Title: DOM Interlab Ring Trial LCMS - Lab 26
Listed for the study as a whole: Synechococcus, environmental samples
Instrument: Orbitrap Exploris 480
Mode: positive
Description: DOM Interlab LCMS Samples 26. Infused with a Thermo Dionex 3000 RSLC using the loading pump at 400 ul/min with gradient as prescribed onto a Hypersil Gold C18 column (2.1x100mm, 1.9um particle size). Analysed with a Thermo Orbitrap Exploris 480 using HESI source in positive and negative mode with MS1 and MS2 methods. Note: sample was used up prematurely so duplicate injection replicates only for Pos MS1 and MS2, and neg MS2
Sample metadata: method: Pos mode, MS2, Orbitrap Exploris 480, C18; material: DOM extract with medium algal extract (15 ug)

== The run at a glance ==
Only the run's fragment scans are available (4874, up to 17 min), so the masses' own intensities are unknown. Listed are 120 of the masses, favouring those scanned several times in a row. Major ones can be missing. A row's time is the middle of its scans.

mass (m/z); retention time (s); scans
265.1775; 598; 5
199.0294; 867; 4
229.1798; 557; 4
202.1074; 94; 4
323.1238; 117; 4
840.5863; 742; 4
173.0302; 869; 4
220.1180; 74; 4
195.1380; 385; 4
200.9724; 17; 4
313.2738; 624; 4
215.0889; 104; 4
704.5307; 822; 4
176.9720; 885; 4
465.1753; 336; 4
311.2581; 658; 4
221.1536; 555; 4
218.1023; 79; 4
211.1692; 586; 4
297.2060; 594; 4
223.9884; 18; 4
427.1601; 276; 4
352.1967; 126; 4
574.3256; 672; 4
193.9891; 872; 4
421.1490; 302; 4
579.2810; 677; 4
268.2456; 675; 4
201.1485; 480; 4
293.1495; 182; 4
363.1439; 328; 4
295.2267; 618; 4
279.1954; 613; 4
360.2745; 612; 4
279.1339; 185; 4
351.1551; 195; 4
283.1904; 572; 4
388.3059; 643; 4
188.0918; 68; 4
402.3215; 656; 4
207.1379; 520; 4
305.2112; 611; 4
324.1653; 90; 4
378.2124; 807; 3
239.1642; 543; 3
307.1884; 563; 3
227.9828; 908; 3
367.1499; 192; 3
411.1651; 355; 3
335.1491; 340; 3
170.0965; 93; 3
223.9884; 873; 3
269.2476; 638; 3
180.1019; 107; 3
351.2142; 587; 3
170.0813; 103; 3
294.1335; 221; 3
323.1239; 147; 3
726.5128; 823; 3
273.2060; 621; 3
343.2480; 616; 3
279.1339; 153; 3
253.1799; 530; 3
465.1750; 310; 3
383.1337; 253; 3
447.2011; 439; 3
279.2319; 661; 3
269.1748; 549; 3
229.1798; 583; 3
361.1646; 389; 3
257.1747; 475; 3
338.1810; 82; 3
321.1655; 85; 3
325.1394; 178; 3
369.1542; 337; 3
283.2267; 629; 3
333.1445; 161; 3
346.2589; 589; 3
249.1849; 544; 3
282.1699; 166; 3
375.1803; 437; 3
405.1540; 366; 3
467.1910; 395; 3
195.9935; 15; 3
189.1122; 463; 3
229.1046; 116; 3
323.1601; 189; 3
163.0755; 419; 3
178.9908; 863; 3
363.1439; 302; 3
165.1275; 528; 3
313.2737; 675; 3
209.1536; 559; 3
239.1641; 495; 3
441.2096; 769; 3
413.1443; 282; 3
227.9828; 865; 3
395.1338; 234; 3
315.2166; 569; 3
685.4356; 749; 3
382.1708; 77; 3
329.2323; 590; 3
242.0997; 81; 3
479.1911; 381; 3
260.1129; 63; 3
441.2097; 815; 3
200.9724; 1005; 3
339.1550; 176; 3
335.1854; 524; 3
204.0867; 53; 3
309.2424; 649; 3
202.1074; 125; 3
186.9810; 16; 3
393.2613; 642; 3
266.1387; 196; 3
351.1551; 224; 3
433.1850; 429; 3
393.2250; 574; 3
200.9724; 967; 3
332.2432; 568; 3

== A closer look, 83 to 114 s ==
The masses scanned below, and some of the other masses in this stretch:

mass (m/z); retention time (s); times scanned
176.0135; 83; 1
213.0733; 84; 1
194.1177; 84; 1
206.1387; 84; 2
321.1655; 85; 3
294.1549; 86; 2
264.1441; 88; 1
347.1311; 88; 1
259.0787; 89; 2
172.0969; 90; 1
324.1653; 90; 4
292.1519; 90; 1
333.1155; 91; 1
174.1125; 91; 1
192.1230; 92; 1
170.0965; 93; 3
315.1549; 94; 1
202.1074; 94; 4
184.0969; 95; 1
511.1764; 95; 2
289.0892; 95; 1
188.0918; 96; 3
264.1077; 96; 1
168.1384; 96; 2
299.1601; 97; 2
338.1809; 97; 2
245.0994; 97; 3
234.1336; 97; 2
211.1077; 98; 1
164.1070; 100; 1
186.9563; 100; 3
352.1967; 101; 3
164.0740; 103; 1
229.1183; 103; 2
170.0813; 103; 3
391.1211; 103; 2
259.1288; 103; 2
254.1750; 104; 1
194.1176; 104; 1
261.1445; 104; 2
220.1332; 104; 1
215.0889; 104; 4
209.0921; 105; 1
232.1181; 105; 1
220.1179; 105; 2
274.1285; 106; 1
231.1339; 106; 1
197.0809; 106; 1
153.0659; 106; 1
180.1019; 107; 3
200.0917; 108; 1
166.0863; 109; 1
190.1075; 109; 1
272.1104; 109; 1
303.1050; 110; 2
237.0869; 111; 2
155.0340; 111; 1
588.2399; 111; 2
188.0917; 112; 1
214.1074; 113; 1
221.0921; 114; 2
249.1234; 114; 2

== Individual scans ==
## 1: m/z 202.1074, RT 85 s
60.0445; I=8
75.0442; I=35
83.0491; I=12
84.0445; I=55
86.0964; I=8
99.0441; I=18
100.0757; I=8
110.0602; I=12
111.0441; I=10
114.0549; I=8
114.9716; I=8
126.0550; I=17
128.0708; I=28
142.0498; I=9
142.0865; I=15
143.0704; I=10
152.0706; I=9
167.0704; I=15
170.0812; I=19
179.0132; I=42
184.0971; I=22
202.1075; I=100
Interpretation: Composition C9H16NO4+; not identified further.
Peaks: 60.0445 = C2H6NO+; 75.0442 = C3H7O2+; 83.0491 = C5H7O+; 84.0445 = C4H6NO+; 86.0964 = C5H12N+; 99.0441 = C5H7O2+; 100.0757 = C5H10NO+; 110.0602 = C6H8NO+ loss of C3H8O3; 111.0441 = C6H7O2+ loss of C3H9NO2; 114.0549 = C5H8NO2+ loss of C4H8O2; 126.0550 = C6H8NO2+ loss of C3H8O2; 128.0708 = C6H10NO2+ loss of C3H6O2; 142.0498 = C6H8NO3+ loss of C3H8O; 142.0865 = C7H12NO2+ loss of C2H4O2; 143.0704 = C7H11O3+ loss of C2H5NO; 152.0706 = C8H10NO2+; 167.0704 = C9H11O3+ loss of H2O + NH3; 170.0812 = C8H12NO3+ loss of CH4O; 184.0971 = C9H14NO3+ loss of H2O; 202.1075 = precursor

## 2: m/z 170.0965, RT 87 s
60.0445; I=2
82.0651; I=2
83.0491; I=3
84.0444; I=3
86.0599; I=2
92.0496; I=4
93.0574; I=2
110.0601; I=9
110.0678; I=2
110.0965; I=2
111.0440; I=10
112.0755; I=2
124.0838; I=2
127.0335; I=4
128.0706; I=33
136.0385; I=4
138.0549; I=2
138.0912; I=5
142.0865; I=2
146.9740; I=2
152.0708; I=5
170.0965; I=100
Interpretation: Tentative composition C12H12N+. This scan alone may not settle the call.

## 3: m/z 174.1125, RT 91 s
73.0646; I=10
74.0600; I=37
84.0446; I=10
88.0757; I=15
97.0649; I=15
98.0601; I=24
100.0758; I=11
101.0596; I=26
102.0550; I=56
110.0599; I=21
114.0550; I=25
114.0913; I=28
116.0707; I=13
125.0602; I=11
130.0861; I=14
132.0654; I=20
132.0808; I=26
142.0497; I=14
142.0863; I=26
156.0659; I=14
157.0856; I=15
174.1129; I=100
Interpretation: Composition C8H16NO3+; not identified further.
Peaks: 73.0646 = C4H9O+; 74.0600 = C3H8NO+; 84.0446 = C4H6NO+ loss of C4H10O2; 88.0757 = C4H10NO+ loss of C4H6O2; 97.0649 = C6H9O+ loss of C2H7NO2; 98.0601 = C5H8NO+ loss of C3H8O2; 100.0758 = C5H10NO+ loss of C3H6O2; 101.0596 = C5H9O2+ loss of C3H7NO; 102.0550 = C4H8NO2+ loss of C4H8O; 110.0599 = C6H8NO+; 114.0550 = C5H8NO2+ loss of C3H8O; 114.0913 = C6H12NO+ loss of C2H4O2; 116.0707 = C5H10NO2+ loss of C3H6O; 125.0602 = C7H9O2+; 130.0861 = C6H12NO2+ loss of C2H4O; 132.0654 = C5H10NO3+ loss of C3H6; 142.0863 = C7H12NO2+ loss of CH4O; 157.0856 = C8H13O3+ loss of NH3; 174.1129 = precursor

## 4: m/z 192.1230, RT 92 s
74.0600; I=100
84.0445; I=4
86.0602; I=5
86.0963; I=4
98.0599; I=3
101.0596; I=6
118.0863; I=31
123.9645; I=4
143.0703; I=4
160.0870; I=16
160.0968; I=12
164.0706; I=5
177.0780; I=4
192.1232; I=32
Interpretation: Composition C8H18NO4+; not identified further.
Peaks: 74.0600 = C3H8NO+; 86.0602 = C4H8NO+; 86.0963 = C5H12N+; 101.0596 = C5H9O2+ loss of C3H9NO2; 118.0863 = C5H12NO2+ loss of C3H6O2; 143.0703 = C7H11O3+; 160.0968 = C7H14NO3+ loss of CH4O; 192.1232 = precursor

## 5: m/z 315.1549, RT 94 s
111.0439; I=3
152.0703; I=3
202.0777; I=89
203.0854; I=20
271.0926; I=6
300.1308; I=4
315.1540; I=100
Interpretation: Tentative composition C14H23N2O6+. Another ion of the same compound would help confirm this.

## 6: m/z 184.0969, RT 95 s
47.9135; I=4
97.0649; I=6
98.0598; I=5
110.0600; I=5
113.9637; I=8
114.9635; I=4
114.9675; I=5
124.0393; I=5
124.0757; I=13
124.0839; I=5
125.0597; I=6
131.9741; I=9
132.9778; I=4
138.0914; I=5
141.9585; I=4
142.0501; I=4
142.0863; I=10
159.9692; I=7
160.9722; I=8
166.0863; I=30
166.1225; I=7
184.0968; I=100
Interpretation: Composition C9H14NO3+; not identified further.
Peaks: 97.0649 = C6H9O+ loss of C3H5NO2; 98.0598 = C5H8NO+ loss of C4H6O2; 110.0600 = C6H8NO+ loss of C3H6O2; 124.0393 = C6H6NO2+ loss of C3H8O; 124.0757 = C7H10NO+ loss of C2H4O2; 125.0597 = C7H9O2+ loss of C2H5NO; 138.0914 = C8H12NO+ loss of CH2O2; 142.0501 = C6H8NO3+ loss of C3H6; 142.0863 = C7H12NO2+ loss of C2H2O; 166.0863 = C9H12NO2+ loss of H2O; 184.0968 = precursor

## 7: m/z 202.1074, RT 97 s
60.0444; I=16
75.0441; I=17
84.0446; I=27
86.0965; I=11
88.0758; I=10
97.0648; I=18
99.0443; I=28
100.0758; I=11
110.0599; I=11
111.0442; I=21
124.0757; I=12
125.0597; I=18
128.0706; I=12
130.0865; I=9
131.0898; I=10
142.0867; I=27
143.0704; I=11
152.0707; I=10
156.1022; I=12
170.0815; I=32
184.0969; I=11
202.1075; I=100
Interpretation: Composition C9H16NO4+; not identified further. This scan alone may not settle the call.
Peaks: 60.0444 = C2H6NO+; 75.0441 = C3H7O2+; 84.0446 = C4H6NO+; 86.0965 = C5H12N+; 88.0758 = C4H10NO+; 97.0648 = C6H9O+; 99.0443 = C5H7O2+; 100.0758 = C5H10NO+; 110.0599 = C6H8NO+ loss of C3H8O3; 111.0442 = C6H7O2+ loss of C3H9NO2; 124.0757 = C7H10NO+ loss of C2H6O3; 125.0597 = C7H9O2+ loss of C2H7NO2; 128.0706 = C6H10NO2+ loss of C3H6O2; 130.0865 = C6H12NO2+ loss of C3H4O2; 142.0867 = C7H12NO2+ loss of C2H4O2; 143.0704 = C7H11O3+ loss of C2H5NO; 152.0707 = C8H10NO2+; 156.1022 = C8H14NO2+ loss of CH2O2; 170.0815 = C8H12NO3+ loss of CH4O; 184.0969 = C9H14NO3+ loss of H2O; 202.1075 = precursor

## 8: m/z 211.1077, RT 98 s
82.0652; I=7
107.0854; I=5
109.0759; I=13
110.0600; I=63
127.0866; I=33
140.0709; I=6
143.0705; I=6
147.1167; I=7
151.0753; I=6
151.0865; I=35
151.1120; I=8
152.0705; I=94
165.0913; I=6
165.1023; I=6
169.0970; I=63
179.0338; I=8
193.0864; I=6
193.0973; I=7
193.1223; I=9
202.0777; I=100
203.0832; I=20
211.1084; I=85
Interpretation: Composition C10H15N2O3+; not identified further.
Peaks: 82.0652 = C5H8N+; 107.0854 = C8H11+; 109.0759 = C6H9N2+; 110.0600 = C6H8NO+; 127.0866 = C6H11N2O+ loss of C4H4O2; 140.0709 = C7H10NO2+ loss of C3H5NO; 143.0705 = C7H11O3+ loss of C3H4N2; 151.0753 = C9H11O2+ loss of CH4N2O; 151.0865 = C8H11N2O+ loss of C2H4O2; 152.0705 = C8H10NO2+ loss of C2H5NO; 165.1023 = C9H13N2O+ loss of CH2O2; 169.0970 = C8H13N2O2+ loss of C2H2O; 193.0973 = C10H13N2O2+ loss of H2O; 211.1084 = precursor

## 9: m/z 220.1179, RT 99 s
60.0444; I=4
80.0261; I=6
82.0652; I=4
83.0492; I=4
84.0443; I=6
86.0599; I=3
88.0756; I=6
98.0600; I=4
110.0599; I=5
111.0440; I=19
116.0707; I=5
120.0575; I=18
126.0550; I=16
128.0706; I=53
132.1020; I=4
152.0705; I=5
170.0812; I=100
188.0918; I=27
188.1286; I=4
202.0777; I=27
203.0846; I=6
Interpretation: C9H18NO5+; most likely C9H17NO5 as [M+H]+. No structure assigned.
Peaks: 84.0443 = C4H6NO+; 88.0756 = C4H10NO+; 110.0599 = C6H8NO+; 111.0440 = C6H7O2+; 116.0707 = C5H10NO2+; 120.0575 = C8H8O+•; 126.0550 = C6H8NO2+; 128.0706 = C6H10NO2+ loss of C3H8O3; 132.1020 = C6H14NO2+ loss of C3H4O3; 152.0705 = C8H10NO2+; 170.0812 = C8H12NO3+; 188.0918 = C8H14NO4+ loss of CH4O

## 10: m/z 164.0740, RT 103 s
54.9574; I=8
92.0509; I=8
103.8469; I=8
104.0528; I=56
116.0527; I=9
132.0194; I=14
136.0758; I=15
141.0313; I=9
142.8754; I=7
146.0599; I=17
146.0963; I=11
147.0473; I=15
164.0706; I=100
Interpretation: Tentative composition C6H14NO2S+.

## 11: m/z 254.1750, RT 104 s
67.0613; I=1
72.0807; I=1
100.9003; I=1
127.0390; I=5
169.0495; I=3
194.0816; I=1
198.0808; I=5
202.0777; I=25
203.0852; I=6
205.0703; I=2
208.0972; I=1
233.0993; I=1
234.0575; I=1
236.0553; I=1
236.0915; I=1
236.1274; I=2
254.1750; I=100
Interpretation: By mass alone: 127.0390 C6H7O3+.

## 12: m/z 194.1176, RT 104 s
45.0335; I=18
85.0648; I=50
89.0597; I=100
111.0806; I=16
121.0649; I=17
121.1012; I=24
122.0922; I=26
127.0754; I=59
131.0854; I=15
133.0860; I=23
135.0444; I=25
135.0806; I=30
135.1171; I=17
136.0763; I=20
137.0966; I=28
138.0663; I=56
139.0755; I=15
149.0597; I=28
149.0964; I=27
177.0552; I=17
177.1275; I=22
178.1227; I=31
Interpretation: Composition C11H16NO2+; not identified further.
Peaks: 45.0335 = C2H5O+; 85.0648 = C5H9O+; 111.0806 = C7H11O+ loss of C4H5NO; 121.0649 = C8H9O+ loss of C3H7NO; 121.1012 = C9H13+ loss of C2H3NO2; 127.0754 = C7H11O2+ loss of C4H5N; 131.0854 = C10H11+ loss of CH5NO2; 135.0444 = C8H7O2+ loss of C3H9N; 135.0806 = C9H11O+ loss of C2H5NO; 135.1171 = C10H15+ loss of CHNO2; 136.0763 = C8H10NO+ loss of C3H6O; 137.0966 = C9H13O+ loss of C2H3NO; 139.0755 = C8H11O2+ loss of C3H5N; 149.0597 = C9H9O2+ loss of C2H7N; 149.0964 = C10H13O+ loss of CH3NO

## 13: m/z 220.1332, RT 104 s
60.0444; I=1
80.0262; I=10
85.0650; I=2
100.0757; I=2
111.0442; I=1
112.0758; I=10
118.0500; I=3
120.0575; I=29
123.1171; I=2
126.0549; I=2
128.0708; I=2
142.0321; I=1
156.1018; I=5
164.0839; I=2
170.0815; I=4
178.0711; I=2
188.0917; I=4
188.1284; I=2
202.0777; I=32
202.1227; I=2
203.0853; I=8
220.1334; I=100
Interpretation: C13H18NO2+; most likely C13H17NO2 as [M+H]+. No structure assigned.
Peaks: 60.0444 = C2H6NO+; 80.0262 = C5H4O+•; 85.0650 = C5H9O+; 100.0757 = C5H10NO+; 111.0442 = C6H7O2+; 112.0758 = C6H10NO+; 120.0575 = C8H8O+•; 123.1171 = C9H15+ loss of C4H3NO2; 126.0549 = C6H8NO2+ loss of C7H10; 128.0708 = C6H10NO2+ loss of C7H8; 156.1018 = C8H14NO2+ loss of C5H4; 202.1227 = C13H16NO+ loss of H2O; 220.1334 = precursor

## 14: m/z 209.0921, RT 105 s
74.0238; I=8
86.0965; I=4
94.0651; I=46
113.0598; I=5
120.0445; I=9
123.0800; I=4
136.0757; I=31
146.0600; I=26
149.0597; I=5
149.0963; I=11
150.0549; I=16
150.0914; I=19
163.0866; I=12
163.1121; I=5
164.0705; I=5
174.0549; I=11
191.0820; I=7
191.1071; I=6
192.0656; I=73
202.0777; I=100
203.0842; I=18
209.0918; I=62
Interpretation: Composition C10H13N2O3+; not identified further.
Peaks: 74.0238 = C2H4NO2+; 94.0651 = C6H8N+; 113.0598 = C6H9O2+ loss of C4H4N2O; 120.0445 = C7H6NO+ loss of C3H7NO2; 123.0800 = C8H11O+ loss of C2H2N2O2; 136.0757 = C8H10NO+ loss of C2H3NO2; 146.0600 = C9H8NO+ loss of CH5NO2; 149.0597 = C9H9O2+ loss of CH4N2O; 150.0549 = C8H8NO2+ loss of C2H5NO; 150.0914 = C9H12NO+ loss of CHNO2; 163.0866 = C9H11N2O+ loss of CH2O2; 164.0705 = C9H10NO2+ loss of CH3NO; 174.0549 = C10H8NO2+ loss of H2O + NH3; 191.0820 = C10H11N2O2+ loss of H2O; 192.0656 = C10H10NO3+ loss of NH3; 209.0918 = precursor

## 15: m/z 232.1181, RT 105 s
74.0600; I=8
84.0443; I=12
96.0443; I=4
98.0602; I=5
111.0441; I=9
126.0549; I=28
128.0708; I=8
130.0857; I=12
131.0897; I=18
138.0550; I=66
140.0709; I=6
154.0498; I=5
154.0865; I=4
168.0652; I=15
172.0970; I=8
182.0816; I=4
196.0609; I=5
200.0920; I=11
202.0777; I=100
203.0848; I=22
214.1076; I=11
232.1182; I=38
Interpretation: Tentative composition C10H18NO5+.
Peaks: 74.0600 = C3H8NO+; 84.0443 = C4H6NO+; 96.0443 = C5H6NO+; 98.0602 = C5H8NO+; 111.0441 = C6H7O2+; 126.0549 = C6H8NO2+; 128.0708 = C6H10NO2+; 130.0857 = C6H12NO2+; 138.0550 = C7H8NO2+; 140.0709 = C7H10NO2+ loss of C3H8O3; 154.0498 = C7H8NO3+; 154.0865 = C8H12NO2+ loss of C2H6O3; 168.0652 = C8H10NO3+; 172.0970 = C8H14NO3+ loss of C2H4O2; 182.0816 = C9H12NO3+; 200.0920 = C9H14NO4+ loss of CH4O; 214.1076 = C10H16NO4+ loss of H2O; 232.1182 = precursor

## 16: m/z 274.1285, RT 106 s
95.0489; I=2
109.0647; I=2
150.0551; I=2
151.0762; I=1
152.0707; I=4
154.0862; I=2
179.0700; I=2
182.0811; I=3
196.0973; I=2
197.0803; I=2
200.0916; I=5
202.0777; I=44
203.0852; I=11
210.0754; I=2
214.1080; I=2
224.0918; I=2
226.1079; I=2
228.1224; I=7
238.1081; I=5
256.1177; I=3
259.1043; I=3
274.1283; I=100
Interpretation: C12H20NO6+; most likely C12H19NO6 as [M+H]+. No structure assigned.

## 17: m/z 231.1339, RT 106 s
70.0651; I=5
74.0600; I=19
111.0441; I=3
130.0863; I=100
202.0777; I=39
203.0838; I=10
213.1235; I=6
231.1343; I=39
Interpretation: C10H19N2O4+; most likely C10H18N2O4 as [M+H]+. No structure assigned.
Candidates for C10H18N2O4 [M+H]+, with the chance of each: COC(=O)C1CCCN1C(=O)C(N)C(C)O (in silico) 0.08; CC(O)C(N)C(=O)N1CCCCC1C(=O)O 0.04; none of these 0.88
Peaks: 70.0651 = C4H8N+; 74.0600 = C3H8NO+; 130.0863 = C6H12NO2+; 213.1235 = C10H17N2O3+ loss of H2O; 231.1343 = precursor

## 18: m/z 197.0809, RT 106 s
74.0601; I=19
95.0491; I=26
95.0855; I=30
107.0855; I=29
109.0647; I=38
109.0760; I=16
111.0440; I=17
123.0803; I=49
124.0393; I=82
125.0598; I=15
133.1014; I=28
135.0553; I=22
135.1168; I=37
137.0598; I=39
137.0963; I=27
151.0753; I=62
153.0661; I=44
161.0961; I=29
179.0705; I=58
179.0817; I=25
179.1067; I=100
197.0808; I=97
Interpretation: C10H13O4+; most likely C10H12O4 as [M+H]+. No structure assigned.

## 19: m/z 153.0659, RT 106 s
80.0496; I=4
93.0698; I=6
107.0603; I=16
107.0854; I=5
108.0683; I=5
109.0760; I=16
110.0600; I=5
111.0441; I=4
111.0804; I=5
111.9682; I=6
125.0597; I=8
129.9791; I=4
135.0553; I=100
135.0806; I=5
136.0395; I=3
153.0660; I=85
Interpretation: Composition C7H9N2O2+; not identified further.
Peaks: 107.0603 = C6H7N2+ loss of CH2O2; 109.0760 = C6H9N2+ loss of CO2; 110.0600 = C6H8NO+ loss of HNCO; 111.0441 = C6H7O2+ loss of CH2N2; 135.0553 = C7H7N2O+ loss of H2O; 153.0660 = precursor

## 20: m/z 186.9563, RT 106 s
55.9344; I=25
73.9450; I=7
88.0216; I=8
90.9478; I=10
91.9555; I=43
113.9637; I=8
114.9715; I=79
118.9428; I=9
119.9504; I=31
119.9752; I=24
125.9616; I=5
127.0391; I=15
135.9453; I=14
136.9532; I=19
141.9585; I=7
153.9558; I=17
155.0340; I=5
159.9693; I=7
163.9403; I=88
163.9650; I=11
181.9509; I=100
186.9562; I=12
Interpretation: Reads as inorganic or metal-containing ion.

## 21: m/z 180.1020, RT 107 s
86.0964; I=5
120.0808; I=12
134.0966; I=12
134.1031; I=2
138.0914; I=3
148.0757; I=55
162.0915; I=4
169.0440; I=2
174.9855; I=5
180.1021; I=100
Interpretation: C10H14NO2+; most likely C10H13NO2 as [M+H]+. No structure assigned.
Peaks: 120.0808 = C8H10N+ loss of C2H4O2; 134.0966 = C9H12N+ loss of CH2O2; 138.0914 = C8H12NO+ loss of C2H2O; 148.0757 = C9H10NO+ loss of CH4O; 162.0915 = C10H12NO+ loss of H2O; 180.1021 = precursor

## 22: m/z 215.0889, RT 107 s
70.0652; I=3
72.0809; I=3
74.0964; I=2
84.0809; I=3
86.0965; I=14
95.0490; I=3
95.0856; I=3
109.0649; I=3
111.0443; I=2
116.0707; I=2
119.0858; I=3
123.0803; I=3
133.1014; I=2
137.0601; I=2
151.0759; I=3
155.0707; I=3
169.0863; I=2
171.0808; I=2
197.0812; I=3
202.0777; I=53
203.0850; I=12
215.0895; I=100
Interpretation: By mass alone: 84.0809 C5H10N+, 72.0809 C4H10N+, 70.0652 C4H8N+.

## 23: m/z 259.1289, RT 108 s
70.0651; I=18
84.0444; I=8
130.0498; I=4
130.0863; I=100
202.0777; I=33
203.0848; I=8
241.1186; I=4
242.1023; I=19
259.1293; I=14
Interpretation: C11H19N2O5+; most likely C11H18N2O5 as [M+H]+. No structure assigned.
Candidates for C11H18N2O5 [M+H]+, with the chance of each: COC(=O)C1CCCN1C(=O)CCC(N)C(=O)O (in silico) 0.14; none of these 0.86
Peaks: 70.0651 = C4H8N+; 84.0444 = C4H6NO+; 130.0498 = C5H8NO3+; 130.0863 = C6H12NO2+; 242.1023 = C11H16NO5+ loss of NH3; 259.1293 = precursor

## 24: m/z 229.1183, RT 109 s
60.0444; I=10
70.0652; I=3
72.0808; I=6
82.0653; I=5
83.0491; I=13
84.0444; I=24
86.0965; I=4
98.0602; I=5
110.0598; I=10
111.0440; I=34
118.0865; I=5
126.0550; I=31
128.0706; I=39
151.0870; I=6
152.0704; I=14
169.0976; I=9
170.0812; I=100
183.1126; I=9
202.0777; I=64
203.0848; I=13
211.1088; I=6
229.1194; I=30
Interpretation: Composition C10H17N2O4+; not identified further.
Candidates for C10H16N2O4 [M+H]+, with the chance of each: CC(=O)NC1COC2C(NC(C)=O)COC12 0.16; none of these 0.84
Peaks: 60.0444 = C2H6NO+; 72.0808 = C4H10N+; 82.0653 = C5H8N+; 83.0491 = C5H7O+; 84.0444 = C4H6NO+; 86.0965 = C5H12N+; 98.0602 = C5H8NO+; 110.0598 = C6H8NO+; 111.0440 = C6H7O2+; 118.0865 = C5H12NO2+; 126.0550 = C6H8NO2+; 128.0706 = C6H10NO2+; 151.0870 = C8H11N2O+ loss of C2H6O3; 152.0704 = C8H10NO2+ loss of C2H7NO2; 169.0976 = C8H13N2O2+ loss of C2H4O2; 170.0812 = C8H12NO3+ loss of C2H5NO; 183.1126 = C9H15N2O2+ loss of CH2O2; 229.1194 = precursor

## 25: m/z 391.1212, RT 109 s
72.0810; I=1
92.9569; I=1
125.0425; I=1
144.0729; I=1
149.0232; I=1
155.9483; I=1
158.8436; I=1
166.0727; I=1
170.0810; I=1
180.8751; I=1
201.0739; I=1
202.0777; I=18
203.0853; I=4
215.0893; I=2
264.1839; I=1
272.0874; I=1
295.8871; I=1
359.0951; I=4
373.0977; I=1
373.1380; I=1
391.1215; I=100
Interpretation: Neutral losses: CH4O to 359.0951, C6H8O6 to 215.0893.

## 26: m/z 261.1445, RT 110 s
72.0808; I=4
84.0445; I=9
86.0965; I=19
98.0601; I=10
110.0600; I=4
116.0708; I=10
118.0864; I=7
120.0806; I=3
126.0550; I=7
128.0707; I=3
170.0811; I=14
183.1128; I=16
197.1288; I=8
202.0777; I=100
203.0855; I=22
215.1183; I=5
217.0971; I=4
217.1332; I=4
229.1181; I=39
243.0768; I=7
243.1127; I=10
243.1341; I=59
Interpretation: C11H21N2O5+; most likely C11H20N2O5 as [M+H]+. No structure assigned.
Peaks: 84.0445 = C4H6NO+; 86.0965 = C5H12N+; 98.0601 = C5H8NO+; 116.0708 = C5H10NO2+; 118.0864 = C5H12NO2+; 126.0550 = C6H8NO2+; 170.0811 = C8H12NO3+ loss of C3H9NO2; 183.1128 = C9H15N2O2+ loss of C2H6O3; 197.1288 = C10H17N2O2+ loss of CH2O2 + H2O; 229.1181 = C10H17N2O4+ loss of CH4O; 243.1341 = C11H19N2O4+ loss of H2O

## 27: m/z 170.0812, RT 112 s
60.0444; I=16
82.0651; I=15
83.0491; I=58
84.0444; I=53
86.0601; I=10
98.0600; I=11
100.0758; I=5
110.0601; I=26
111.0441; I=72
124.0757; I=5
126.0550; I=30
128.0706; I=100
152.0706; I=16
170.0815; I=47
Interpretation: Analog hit: 2-Acetamidophenol | CC(=O)Nc1ccccc1O | [M+H]+ | delta +18.0106 | +H2O. Ion formula C8H12NO3+. The formula is firmer than the structure.
Peaks: 82.0651 = C5H8N+ loss of C3H4O3; 83.0491 = C5H7O+ loss of C3H5NO2; 98.0600 = C5H8NO+ loss of C3H4O2; 100.0758 = C5H10NO+ loss of C3H2O2; 110.0601 = C6H8NO+ loss of C2H4O2; 111.0441 = C6H7O2+ loss of C2H5NO; 128.0706 = C6H10NO2+ loss of C2H2O; 152.0706 = C8H10NO2+ loss of H2O; 170.0815 = precursor

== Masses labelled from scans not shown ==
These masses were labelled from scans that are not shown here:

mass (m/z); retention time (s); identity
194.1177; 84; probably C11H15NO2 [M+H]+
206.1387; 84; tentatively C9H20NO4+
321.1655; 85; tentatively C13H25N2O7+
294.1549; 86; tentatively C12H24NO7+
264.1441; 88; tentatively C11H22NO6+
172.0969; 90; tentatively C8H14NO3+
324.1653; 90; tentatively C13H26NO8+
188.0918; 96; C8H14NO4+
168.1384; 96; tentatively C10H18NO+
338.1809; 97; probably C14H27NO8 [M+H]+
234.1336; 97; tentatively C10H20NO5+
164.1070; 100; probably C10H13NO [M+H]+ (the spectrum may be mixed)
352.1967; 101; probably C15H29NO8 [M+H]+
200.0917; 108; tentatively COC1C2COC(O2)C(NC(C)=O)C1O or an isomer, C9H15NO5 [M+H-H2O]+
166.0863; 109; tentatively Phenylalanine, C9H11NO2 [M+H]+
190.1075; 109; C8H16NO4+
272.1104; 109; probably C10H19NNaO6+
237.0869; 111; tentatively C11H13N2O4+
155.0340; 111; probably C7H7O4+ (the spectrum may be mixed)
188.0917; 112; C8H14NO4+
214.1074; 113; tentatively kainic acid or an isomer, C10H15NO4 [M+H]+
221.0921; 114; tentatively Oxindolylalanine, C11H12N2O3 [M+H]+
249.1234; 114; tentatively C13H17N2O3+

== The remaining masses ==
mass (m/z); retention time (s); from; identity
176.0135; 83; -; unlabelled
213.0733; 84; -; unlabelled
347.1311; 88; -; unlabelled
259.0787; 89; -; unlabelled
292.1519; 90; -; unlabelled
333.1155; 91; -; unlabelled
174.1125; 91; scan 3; C8H16NO3+
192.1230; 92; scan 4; C8H18NO4+
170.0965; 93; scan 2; tentatively C12H12N+
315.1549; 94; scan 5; tentatively C14H23N2O6+
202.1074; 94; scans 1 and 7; C9H16NO4+
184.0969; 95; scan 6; C9H14NO3+
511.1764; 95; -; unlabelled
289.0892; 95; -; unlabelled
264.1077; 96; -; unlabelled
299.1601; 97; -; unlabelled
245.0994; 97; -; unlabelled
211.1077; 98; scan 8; C10H15N2O3+
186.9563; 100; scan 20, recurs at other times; probably an inorganic or metal-containing ion (perhaps background, or a peak's tail)
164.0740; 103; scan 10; tentatively C6H14NO2S+
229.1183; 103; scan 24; C10H17N2O4+
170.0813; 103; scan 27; C8H12NO3+
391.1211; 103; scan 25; unlabelled
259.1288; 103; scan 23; probably C11H18N2O5 [M+H]+
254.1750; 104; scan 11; unlabelled
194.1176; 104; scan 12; C11H16NO2+
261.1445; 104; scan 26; probably C11H20N2O5 [M+H]+
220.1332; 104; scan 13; probably C13H17NO2 [M+H]+
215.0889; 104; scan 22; unlabelled
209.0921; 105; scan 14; C10H13N2O3+
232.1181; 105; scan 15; tentatively C10H18NO5+
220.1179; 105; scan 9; probably C9H17NO5 [M+H]+
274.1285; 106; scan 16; probably C12H19NO6 [M+H]+
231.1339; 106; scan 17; probably C10H18N2O4 [M+H]+
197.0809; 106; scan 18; probably C10H12O4 [M+H]+
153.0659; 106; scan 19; C7H9N2O2+
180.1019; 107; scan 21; probably C10H13NO2 [M+H]+
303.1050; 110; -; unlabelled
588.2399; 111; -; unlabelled